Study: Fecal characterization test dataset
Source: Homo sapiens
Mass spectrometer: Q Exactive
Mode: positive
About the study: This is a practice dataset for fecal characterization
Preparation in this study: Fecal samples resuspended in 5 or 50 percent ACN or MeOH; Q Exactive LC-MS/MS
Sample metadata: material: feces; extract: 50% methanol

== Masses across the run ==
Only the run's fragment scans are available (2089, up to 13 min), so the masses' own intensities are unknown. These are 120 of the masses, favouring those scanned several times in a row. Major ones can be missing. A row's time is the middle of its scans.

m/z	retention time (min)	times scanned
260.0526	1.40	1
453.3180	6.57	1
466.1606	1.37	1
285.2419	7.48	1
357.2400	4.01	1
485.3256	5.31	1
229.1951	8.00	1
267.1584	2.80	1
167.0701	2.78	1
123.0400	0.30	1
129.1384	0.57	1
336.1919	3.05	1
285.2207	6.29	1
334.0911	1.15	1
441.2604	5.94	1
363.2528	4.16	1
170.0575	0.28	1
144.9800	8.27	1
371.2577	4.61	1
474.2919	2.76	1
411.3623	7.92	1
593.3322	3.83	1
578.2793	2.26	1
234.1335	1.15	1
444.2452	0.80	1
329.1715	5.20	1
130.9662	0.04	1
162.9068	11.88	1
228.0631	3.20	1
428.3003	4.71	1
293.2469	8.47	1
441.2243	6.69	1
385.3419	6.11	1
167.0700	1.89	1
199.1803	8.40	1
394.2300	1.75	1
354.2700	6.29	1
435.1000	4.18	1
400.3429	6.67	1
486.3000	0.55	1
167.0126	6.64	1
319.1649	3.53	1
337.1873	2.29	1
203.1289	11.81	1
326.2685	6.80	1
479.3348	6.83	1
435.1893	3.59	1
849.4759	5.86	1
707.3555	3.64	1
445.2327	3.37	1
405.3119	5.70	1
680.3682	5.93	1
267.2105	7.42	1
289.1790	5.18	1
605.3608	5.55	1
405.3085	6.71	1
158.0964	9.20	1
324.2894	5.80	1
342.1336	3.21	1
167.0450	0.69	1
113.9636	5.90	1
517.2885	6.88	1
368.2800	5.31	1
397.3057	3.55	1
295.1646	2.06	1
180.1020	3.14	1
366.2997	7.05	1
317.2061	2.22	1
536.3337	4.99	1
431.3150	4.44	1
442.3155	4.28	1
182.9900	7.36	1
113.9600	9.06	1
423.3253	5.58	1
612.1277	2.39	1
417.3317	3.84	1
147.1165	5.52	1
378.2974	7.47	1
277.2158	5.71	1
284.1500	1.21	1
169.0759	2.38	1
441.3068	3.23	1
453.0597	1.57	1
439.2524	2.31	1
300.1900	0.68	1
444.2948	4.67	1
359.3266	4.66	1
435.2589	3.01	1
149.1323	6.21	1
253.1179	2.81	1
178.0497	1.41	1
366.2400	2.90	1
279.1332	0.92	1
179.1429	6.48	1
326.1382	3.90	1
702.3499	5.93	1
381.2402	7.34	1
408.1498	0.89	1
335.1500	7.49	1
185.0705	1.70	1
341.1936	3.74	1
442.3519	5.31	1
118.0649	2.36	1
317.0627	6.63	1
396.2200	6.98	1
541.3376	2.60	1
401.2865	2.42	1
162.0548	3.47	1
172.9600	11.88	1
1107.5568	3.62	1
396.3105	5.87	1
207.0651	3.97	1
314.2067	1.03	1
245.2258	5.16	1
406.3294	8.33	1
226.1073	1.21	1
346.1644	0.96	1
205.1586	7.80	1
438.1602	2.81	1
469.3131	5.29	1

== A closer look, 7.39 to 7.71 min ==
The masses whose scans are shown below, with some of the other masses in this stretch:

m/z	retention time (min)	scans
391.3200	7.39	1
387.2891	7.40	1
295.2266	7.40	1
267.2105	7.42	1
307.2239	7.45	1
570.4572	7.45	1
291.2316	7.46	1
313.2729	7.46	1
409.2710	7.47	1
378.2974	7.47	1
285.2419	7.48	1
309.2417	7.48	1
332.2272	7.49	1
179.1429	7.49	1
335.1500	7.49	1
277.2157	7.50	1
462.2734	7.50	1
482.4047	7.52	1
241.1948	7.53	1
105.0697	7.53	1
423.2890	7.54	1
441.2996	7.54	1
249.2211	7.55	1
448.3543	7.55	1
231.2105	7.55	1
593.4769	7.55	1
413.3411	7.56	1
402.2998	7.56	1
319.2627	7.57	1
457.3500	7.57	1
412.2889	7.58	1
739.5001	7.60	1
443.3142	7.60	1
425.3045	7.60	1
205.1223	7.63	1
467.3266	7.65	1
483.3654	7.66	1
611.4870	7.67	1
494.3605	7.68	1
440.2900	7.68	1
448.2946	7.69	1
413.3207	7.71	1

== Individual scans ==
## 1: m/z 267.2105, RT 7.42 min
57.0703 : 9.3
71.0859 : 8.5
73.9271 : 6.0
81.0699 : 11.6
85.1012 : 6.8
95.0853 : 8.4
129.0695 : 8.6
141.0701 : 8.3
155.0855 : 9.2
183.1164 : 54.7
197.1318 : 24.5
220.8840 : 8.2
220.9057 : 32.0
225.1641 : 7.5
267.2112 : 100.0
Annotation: Ion formula C20H27+; adduct and structure open. This scan alone may not settle the call.
Peak formulas, by exact mass:
m/z 57.0703 C4H9+
m/z 71.0859 C5H11+
m/z 81.0699 C6H9+
m/z 85.1012 C6H13+
m/z 95.0853 C7H11+
m/z 129.0695 C10H9+
m/z 141.0701 C11H9+
m/z 155.0855 C12H11+
m/z 183.1164 C14H15+ (loss of C6H12)
m/z 197.1318 C15H17+ (loss of C5H10)
m/z 225.1641 C17H21+ (loss of C3H6)
m/z 267.2112 precursor

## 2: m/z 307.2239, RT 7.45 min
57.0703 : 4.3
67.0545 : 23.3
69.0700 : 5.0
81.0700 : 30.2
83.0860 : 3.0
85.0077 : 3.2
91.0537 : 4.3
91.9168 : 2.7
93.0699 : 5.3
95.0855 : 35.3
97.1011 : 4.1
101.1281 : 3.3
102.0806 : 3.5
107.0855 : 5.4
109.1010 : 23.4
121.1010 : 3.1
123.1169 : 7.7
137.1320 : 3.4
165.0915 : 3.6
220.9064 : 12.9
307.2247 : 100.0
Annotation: Ion C17H32NaO3+, likely [M+Na]+ of C17H32O3; structure open. This ion alone may not settle the call.
Peak formulas, by exact mass:
m/z 57.0703 C4H9+
m/z 67.0545 C5H7+
m/z 69.0700 C5H9+
m/z 81.0700 C6H9+
m/z 83.0860 C6H11+
m/z 91.0537 C7H7+
m/z 93.0699 C7H9+
m/z 95.0855 C7H11+
m/z 97.1011 C7H13+
m/z 107.0855 C8H11+
m/z 109.1010 C8H13+
m/z 121.1010 C9H13+
m/z 123.1169 C9H15+
m/z 137.1320 C10H17+
m/z 307.2247 precursor

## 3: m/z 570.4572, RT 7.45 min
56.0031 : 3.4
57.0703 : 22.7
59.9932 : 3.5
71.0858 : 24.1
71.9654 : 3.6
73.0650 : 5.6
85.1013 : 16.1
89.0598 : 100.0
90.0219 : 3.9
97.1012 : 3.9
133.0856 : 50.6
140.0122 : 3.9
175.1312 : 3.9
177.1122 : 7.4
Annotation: [M+NH4]+ of C29H60O9; a weak lead is CCCCCCCCCCCCCOCCOCCOCCOCCOCCOCCOCCOCCO or something close to it.
Peak formulas, by exact mass:
m/z 57.0703 C4H9+
m/z 71.0858 C5H11+
m/z 73.0650 C4H9O+
m/z 85.1013 C6H13+
m/z 89.0598 C4H9O2+
m/z 133.0856 C6H13O3+
m/z 177.1122 C8H17O4+

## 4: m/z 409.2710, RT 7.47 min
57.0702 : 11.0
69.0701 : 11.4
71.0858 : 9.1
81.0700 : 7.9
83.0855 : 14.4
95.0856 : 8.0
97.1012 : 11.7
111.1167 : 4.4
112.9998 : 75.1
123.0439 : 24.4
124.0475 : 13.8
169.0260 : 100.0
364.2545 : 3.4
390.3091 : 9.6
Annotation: Ion C20H42O6P+, likely [M+H]+ of C20H41O6P; structure open.
Structure candidates for C20H41O6P [M+H]+, most likely first:
CCCCCCCCCCCCCCCC1OCC(COP(=O)(O)OC)O1 (in silico) 19%
other 81%
Peak formulas, by exact mass:
m/z 57.0702 C4H9+
m/z 69.0701 C5H9+
m/z 71.0858 C5H11+
m/z 81.0700 C6H9+
m/z 83.0855 C6H11+
m/z 95.0856 C7H11+
m/z 97.1012 C7H13+
m/z 111.1167 C8H15+
m/z 112.9998 CH6O4P+
m/z 123.0439 C7H7O2+
m/z 169.0260 C4H10O5P+

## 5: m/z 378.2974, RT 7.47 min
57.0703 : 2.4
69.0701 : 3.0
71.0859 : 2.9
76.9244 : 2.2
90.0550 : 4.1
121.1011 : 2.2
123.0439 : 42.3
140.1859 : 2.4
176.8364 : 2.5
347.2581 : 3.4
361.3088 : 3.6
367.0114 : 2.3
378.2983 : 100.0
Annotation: By mass alone: 123.0439 C7H7O2+, 121.1011 C9H13+, 90.0550 C3H8NO2+, 71.0859 C5H11+, 69.0701 C5H9+, 57.0703 C4H9+.

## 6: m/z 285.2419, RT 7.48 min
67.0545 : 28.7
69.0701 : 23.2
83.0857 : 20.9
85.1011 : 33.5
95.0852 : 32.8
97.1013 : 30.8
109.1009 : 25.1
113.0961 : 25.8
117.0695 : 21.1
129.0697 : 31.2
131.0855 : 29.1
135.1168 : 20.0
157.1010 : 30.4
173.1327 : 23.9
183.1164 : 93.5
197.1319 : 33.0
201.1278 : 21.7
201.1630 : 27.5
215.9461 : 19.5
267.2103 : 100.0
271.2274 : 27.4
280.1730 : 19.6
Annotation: Appears at about the same time as scan 2, and the two masses fit one molecule, C17H32O3, as [M+Na]+ there and [M+H]+ here. The ion is then C17H33O3+.

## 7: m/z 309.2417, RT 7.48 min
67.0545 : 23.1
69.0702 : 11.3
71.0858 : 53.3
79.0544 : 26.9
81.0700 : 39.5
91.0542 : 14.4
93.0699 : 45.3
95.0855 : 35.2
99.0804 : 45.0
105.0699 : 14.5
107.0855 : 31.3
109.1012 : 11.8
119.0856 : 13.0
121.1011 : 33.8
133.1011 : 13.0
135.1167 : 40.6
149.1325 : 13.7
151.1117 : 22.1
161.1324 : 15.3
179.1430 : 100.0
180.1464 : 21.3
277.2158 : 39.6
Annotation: A weak lead: FA 18:3;O methyl ester, C19H32O3, [M+H]+.
Peak formulas, by exact mass:
m/z 67.0545 C5H7+
m/z 69.0702 C5H9+
m/z 71.0858 C5H11+
m/z 79.0544 C6H7+
m/z 81.0700 C6H9+
m/z 91.0542 C7H7+
m/z 93.0699 C7H9+
m/z 95.0855 C7H11+
m/z 99.0804 C6H11O+
m/z 105.0699 C8H9+
m/z 107.0855 C8H11+
m/z 109.1012 C8H13+
m/z 119.0856 C9H11+
m/z 121.1011 C9H13+
m/z 133.1011 C10H13+
m/z 135.1167 C10H15+
m/z 149.1325 C11H17+
m/z 151.1117 C10H15O+
m/z 161.1324 C12H17+
m/z 179.1430 C12H19O+
m/z 277.2158 C18H29O2+ (loss of CH4O)

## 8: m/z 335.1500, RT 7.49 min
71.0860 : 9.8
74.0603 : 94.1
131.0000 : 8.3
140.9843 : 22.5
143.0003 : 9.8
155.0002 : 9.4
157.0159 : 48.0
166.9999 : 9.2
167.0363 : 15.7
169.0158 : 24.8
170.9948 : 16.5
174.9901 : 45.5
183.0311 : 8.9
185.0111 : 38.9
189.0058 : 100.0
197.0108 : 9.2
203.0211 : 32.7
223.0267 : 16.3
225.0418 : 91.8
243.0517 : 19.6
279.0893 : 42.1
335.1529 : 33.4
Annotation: Likely nickel adduct ion: NiC16H27N3O+. This scan alone may not settle the call.

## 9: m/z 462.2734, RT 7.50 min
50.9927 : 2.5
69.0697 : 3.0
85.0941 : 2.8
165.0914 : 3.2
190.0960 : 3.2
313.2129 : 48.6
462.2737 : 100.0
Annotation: By mass alone: 165.0914 C10H13O2+, 69.0697 C5H9+.

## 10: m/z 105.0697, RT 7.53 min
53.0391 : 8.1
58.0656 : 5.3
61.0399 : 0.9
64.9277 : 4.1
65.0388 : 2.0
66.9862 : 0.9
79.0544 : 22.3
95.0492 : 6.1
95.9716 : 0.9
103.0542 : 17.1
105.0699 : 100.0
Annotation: Ion formula C8H9+; adduct and structure open.

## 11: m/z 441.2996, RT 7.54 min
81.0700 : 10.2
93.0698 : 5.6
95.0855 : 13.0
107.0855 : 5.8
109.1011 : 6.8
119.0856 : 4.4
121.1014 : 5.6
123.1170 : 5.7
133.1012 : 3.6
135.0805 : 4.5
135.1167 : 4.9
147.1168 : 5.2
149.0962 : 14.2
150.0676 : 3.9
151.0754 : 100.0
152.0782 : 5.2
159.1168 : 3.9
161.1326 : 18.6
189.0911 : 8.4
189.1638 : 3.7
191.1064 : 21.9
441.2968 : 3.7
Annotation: [M+H]+ of C28H40O4; a weak lead is 13'-carboxy-gamma-tocotrienol, CC(=CCCC(C)=CCCC1(C)CCc2cc(O)c(C)c(C)c2O1)CCC=C(C)C(=O)O or something close to it.
Structure candidates for C28H40O4 [M+H]+, most likely first:
13'-carboxy-gamma-tocotrienol, CC(=CCCC(C)=CCCC1(C)CCc2cc(O)c(C)c(C)c2O1)CCC=C(C)C(=O)O 41%
CC(=CCCC(C)=CCCC1(C)CCc2c(C)c(O)cc(C)c2O1)CCC=C(C)C(=O)O 5%
other 54%
Peak formulas, by exact mass:
m/z 81.0700 C6H9+
m/z 93.0698 C7H9+
m/z 95.0855 C7H11+
m/z 107.0855 C8H11+
m/z 109.1011 C8H13+
m/z 119.0856 C9H11+
m/z 121.1014 C9H13+
m/z 123.1170 C9H15+
m/z 135.0805 C9H11O+
m/z 135.1167 C10H15+
m/z 147.1168 C11H15+
m/z 149.0962 C10H13O+
m/z 151.0754 C9H11O2+
m/z 161.1326 C12H17+
m/z 189.0911 C12H13O2+
m/z 191.1064 C12H15O2+
m/z 441.2968 precursor

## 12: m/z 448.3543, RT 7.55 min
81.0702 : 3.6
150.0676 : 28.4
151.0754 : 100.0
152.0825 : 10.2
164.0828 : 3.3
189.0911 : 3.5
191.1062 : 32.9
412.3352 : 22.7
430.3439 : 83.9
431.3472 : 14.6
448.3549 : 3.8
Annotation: Losses from the precursor: H2O to 430.3439. Tentative formulas, best first: C24H51NO4P+ 0.42; C26H46N3O3+ 0.11.

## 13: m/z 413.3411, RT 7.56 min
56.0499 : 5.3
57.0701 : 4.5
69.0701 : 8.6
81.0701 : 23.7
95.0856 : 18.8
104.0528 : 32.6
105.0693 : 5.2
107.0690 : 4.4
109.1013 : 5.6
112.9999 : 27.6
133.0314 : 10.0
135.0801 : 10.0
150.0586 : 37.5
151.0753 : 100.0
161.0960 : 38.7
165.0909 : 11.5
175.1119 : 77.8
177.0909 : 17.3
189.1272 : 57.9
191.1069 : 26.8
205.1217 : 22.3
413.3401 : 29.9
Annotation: [M+H]+ of C28H44O2; a weak lead is CC(C)=CCCC(C)CCCC(C)=CCCC1(C)CCc2cc(O)c(C)c(C)c2O1 or something close to it. Likely class: Prenol lipids.
Structure candidates for C28H44O2 [M+H]+, most likely first:
CC(C)=CCCC(C)CCCC(C)=CCCC1(C)CCc2cc(O)c(C)c(C)c2O1 36%
CC(=CCCC1(C)CCc2c(C)c(O)cc(C)c2O1)CCC=C(C)CCCC(C)C 21%
C=CC(C(C)CCC=C(C)CCCC(C)C)C1(C)CCc2c(C)c(O)cc(C)c2O1 5%
other 38%
Peak formulas, by exact mass:
m/z 57.0701 C4H9+
m/z 69.0701 C5H9+
m/z 81.0701 C6H9+
m/z 95.0856 C7H11+
m/z 105.0693 C8H9+
m/z 109.1013 C8H13+
m/z 135.0801 C9H11O+
m/z 151.0753 C9H11O2+
m/z 161.0960 C11H13O+
m/z 165.0909 C10H13O2+
m/z 175.1119 C12H15O+
m/z 177.0909 C11H13O2+
m/z 189.1272 C13H17O+
m/z 191.1069 C12H15O2+
m/z 205.1217 C13H17O2+
m/z 413.3401 precursor

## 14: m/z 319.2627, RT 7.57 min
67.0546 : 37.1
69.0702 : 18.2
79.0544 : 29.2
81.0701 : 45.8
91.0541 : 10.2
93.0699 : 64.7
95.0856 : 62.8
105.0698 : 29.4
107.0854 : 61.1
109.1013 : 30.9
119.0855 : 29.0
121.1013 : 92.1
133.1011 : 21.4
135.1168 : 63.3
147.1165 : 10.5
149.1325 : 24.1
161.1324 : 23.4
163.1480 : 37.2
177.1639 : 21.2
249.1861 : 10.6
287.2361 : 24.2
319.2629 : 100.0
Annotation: A weak lead: FA 20:3;O methyl ester, C21H36O3, [M+H-H2O]+.
Peak formulas, by exact mass:
m/z 67.0546 C5H7+
m/z 69.0702 C5H9+
m/z 79.0544 C6H7+
m/z 81.0701 C6H9+
m/z 91.0541 C7H7+
m/z 93.0699 C7H9+
m/z 95.0856 C7H11+
m/z 105.0698 C8H9+
m/z 107.0854 C8H11+
m/z 109.1013 C8H13+
m/z 119.0855 C9H11+
m/z 121.1013 C9H13+
m/z 133.1011 C10H13+
m/z 135.1168 C10H15+
m/z 147.1165 C11H15+
m/z 149.1325 C11H17+
m/z 161.1324 C12H17+
m/z 163.1480 C12H19+
m/z 177.1639 C13H21+
m/z 287.2361 C20H31O+ (loss of CH4O)
m/z 319.2629 precursor

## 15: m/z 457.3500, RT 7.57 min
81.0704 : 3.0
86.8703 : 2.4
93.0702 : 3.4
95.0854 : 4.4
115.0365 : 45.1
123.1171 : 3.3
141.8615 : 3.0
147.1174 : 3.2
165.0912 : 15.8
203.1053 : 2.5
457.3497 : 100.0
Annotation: Best ion formula, uncertain: C26H49O6+. This scan alone may not settle the call.

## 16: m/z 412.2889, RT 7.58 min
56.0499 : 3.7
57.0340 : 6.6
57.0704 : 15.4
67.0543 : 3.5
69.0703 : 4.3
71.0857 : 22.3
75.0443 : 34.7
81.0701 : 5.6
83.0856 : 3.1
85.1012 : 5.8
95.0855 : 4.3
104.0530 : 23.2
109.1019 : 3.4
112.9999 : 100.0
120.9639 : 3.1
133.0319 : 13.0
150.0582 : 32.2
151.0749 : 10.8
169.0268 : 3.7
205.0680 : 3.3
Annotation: By mass alone: 85.1012 C6H13+, 81.0701 C6H9+, 75.0443 C3H7O2+, 71.0857 C5H11+, 57.0704 C4H9+, 57.0340 C3H5O+.

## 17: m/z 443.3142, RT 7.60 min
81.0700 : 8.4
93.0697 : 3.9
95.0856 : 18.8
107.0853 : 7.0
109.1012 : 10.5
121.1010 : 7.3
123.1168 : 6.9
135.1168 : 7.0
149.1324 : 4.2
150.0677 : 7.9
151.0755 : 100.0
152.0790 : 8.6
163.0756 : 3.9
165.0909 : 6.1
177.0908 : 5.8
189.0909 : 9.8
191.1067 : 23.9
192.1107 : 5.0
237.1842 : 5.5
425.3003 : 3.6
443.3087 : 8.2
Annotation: Ion C28H43O4+, likely [M+H]+ of C28H42O4; structure open.
Structure candidates for C28H42O4 [M+H]+, most likely first:
CC(=CCCC1(C)CCc2c(C)c(O)cc(C)c2O1)CCC=C(C)CCCC(C)C(=O)O 14%
CC(=CCCC1(C)CCc2cc(O)c(C)c(C)c2O1)CCC=C(C)CCCC(C)C(=O)O (in silico) 10%
COC(=O)C(C)CCCC(C)=CCCC(C)=CCCC1(C)CCc2cc(O)cc(C)c2O1 8%
COc1cc(C)c2c(c1)CCC(C)(CCC=C(C)CCC=C(C)CCCC(C)C(=O)O)O2 7%
other 61%
Peak formulas, by exact mass:
m/z 81.0700 C6H9+
m/z 95.0856 C7H11+
m/z 107.0853 C8H11+
m/z 109.1012 C8H13+
m/z 121.1010 C9H13+
m/z 123.1168 C9H15+
m/z 135.1168 C10H15+
m/z 149.1324 C11H17+
m/z 151.0755 C9H11O2+
m/z 165.0909 C10H13O2+
m/z 177.0908 C11H13O2+
m/z 189.0909 C12H13O2+
m/z 191.1067 C12H15O2+
m/z 237.1842 C15H25O2+

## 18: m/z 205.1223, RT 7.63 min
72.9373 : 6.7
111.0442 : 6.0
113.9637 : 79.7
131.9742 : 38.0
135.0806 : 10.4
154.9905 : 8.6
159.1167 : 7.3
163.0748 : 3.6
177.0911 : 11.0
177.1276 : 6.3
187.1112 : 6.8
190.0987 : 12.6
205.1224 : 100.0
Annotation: Reads as inorganic or metal-containing ion.

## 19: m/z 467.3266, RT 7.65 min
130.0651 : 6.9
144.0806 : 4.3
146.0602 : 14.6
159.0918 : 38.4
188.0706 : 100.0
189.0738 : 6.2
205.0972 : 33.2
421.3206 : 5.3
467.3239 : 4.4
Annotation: A weak lead: FA 18:2 amide of tryptophan, C29H42N2O3, [M+H]+.
Peak formulas, by exact mass:
m/z 130.0651 C9H8N+
m/z 144.0806 C10H10N+
m/z 146.0602 C9H8NO+
m/z 159.0918 C10H11N2+
m/z 188.0706 C11H10NO2+
m/z 205.0972 C11H13N2O2+
m/z 421.3206 C28H41N2O+ (loss of CH2O2)
m/z 467.3239 precursor

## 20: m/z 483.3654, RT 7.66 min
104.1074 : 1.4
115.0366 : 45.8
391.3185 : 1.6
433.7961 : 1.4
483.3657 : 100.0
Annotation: Best ion formula, uncertain: C26H52NaO6+. This scan alone may not settle the call.
Structure candidates for C26H52O6 [M+Na]+, most likely first:
2-(hydroxymethyl)-6-icosoxyoxane-3,4,5-triol, CCCCCCCCCCCCCCCCCCCCOC1OC(CO)C(O)C(O)C1O 9%
2-[2-[2-(2-hydroxyethoxy)ethoxy]ethoxy]ethyl octadecanoate, CCCCCCCCCCCCCCCCCC(=O)OCCOCCOCCOCCO 4%
other 87%
Peak formulas, by exact mass:
m/z 115.0366 C3H8NaO3+
m/z 483.3657 precursor

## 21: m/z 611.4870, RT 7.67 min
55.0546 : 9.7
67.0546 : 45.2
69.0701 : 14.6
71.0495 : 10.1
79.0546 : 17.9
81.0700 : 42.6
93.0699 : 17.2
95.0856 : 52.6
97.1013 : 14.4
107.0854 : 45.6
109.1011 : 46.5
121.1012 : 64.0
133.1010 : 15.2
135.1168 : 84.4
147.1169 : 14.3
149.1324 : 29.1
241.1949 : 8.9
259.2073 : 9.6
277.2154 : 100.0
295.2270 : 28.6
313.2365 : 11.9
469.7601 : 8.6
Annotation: Best ion formula, uncertain: C36H67O7+.
Structure candidates for C36H68O8 [M+H-H2O]+, most likely first:
CCCCCC=CCC(O)C(O)CCCCCCCC(=O)OC(CCCCCCCC(=O)O)C(O)CCCCCCCCO (in silico) 7%
CCCCCC=CCC(O)C(O)CCCCCCCC(=O)OC(CCCCCCCC(=O)O)C(O)CC(O)CCCCCC (in silico) 6%
other 87%
Peak formulas, by exact mass:
m/z 55.0546 C4H7+
m/z 67.0546 C5H7+
m/z 69.0701 C5H9+
m/z 71.0495 C4H7O+
m/z 79.0546 C6H7+
m/z 81.0700 C6H9+
m/z 93.0699 C7H9+
m/z 95.0856 C7H11+
m/z 97.1013 C7H13+
m/z 107.0854 C8H11+
m/z 109.1011 C8H13+
m/z 121.1012 C9H13+
m/z 133.1010 C10H13+
m/z 135.1168 C10H15+
m/z 147.1169 C11H15+
m/z 149.1324 C11H17+
m/z 241.1949 C18H25+
m/z 277.2154 C18H29O2+
m/z 295.2270 C18H31O3+
m/z 313.2365 C18H33O4+

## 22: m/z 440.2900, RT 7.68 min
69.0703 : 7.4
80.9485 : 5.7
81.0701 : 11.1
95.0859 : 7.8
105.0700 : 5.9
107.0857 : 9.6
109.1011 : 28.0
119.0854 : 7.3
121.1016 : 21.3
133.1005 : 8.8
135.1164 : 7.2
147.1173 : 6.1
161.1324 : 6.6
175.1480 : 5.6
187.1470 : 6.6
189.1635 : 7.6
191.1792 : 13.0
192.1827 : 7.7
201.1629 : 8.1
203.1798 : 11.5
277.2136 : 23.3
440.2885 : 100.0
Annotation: Best ion formula, uncertain: C26H38N3O3+.
Peak formulas, by exact mass:
m/z 69.0703 C5H9+
m/z 81.0701 C6H9+
m/z 95.0859 C7H11+
m/z 105.0700 C8H9+
m/z 107.0857 C8H11+
m/z 109.1011 C8H13+
m/z 119.0854 C9H11+
m/z 121.1016 C9H13+
m/z 133.1005 C10H13+
m/z 135.1164 C10H15+
m/z 147.1173 C11H15+
m/z 161.1324 C12H17+
m/z 175.1480 C13H19+
m/z 189.1635 C14H21+
m/z 191.1792 C14H23+
m/z 201.1629 C15H21+
m/z 203.1798 C15H23+
m/z 440.2885 precursor

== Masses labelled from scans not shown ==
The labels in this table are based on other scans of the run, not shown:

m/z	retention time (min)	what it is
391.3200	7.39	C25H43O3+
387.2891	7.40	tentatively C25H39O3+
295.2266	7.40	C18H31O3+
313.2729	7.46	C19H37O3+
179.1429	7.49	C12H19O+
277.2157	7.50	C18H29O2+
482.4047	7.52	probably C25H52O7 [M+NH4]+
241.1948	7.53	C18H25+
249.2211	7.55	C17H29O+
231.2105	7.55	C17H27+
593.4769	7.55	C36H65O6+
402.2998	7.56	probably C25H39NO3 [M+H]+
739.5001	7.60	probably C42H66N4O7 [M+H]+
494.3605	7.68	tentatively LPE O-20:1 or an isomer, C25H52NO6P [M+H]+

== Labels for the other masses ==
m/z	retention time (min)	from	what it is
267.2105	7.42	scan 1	probably C20H27+
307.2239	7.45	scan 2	probably C17H32O3 [M+Na]+
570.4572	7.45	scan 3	tentatively CCCCCCCCCCCCCOCCOCCOCCOCCOCCOCCOCCOCCO or an isomer, C29H60O9 [M+NH4]+, usually a lab contaminant
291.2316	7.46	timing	probably [M+H-H2O]+ of the molecule that gives 309.2417 (tentatively FA 18:3;O methyl ester)
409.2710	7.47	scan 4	probably C20H41O6P [M+H]+
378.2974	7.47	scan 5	unassigned
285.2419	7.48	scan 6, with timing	probably [M+H]+ of the molecule that gives 307.2239 (C17H32O3)
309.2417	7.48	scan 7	tentatively FA 18:3;O methyl ester, C19H32O3 [M+H]+
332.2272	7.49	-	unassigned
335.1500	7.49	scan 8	probably a nickel adduct ion
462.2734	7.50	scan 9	unassigned
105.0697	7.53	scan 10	probably C8H9+
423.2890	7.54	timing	probably [M+H-H2O]+ of the molecule that gives 441.2996 (tentatively 13'-carboxy-gamma-tocotrienol or an isomer)
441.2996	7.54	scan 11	tentatively 13'-carboxy-gamma-tocotrienol or an isomer, C28H40O4 [M+H]+
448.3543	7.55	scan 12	unassigned
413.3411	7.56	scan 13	tentatively CC(C)=CCCC(C)CCCC(C)=CCCC1(C)CCc2cc(O)c(C)c(C)c2O1 or an isomer, C28H44O2 [M+H]+
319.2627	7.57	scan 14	tentatively FA 20:3;O methyl ester, C21H36O3 [M+H-H2O]+
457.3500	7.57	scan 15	tentatively C26H49O6+
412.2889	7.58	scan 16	unassigned
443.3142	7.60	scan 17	probably C28H42O4 [M+H]+
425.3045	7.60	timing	probably [M+H-H2O]+ of the molecule that gives 443.3142 (C28H42O4)
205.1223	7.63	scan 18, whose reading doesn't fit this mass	unassigned
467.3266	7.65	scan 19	tentatively FA 18:2 amide of tryptophan, C29H42N2O3 [M+H]+
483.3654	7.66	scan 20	tentatively C26H52NaO6+
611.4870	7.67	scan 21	tentatively C36H67O7+
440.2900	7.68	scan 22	tentatively C26H38N3O3+
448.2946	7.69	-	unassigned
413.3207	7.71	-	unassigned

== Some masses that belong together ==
- At 7.45 min, 2 masses probably come from one molecule, C17H32O3: 307.2239 [M+Na]+ and 285.2419 [M+H]+.
- At 7.48 min, 2 masses probably come from one molecule, tentatively FA 18:3;O methyl ester (C19H32O3): 309.2417 [M+H]+ and 291.2316 [M+H-H2O]+.
- At 7.54 min, 2 masses probably come from one molecule, tentatively 13'-carboxy-gamma-tocotrienol or an isomer (C28H40O4): 441.2996 [M+H]+ and 423.2890 [M+H-H2O]+.
- At 7.60 min, 2 masses probably come from one molecule, C28H42O4: 443.3142 [M+H]+ and 425.3045 [M+H-H2O]+.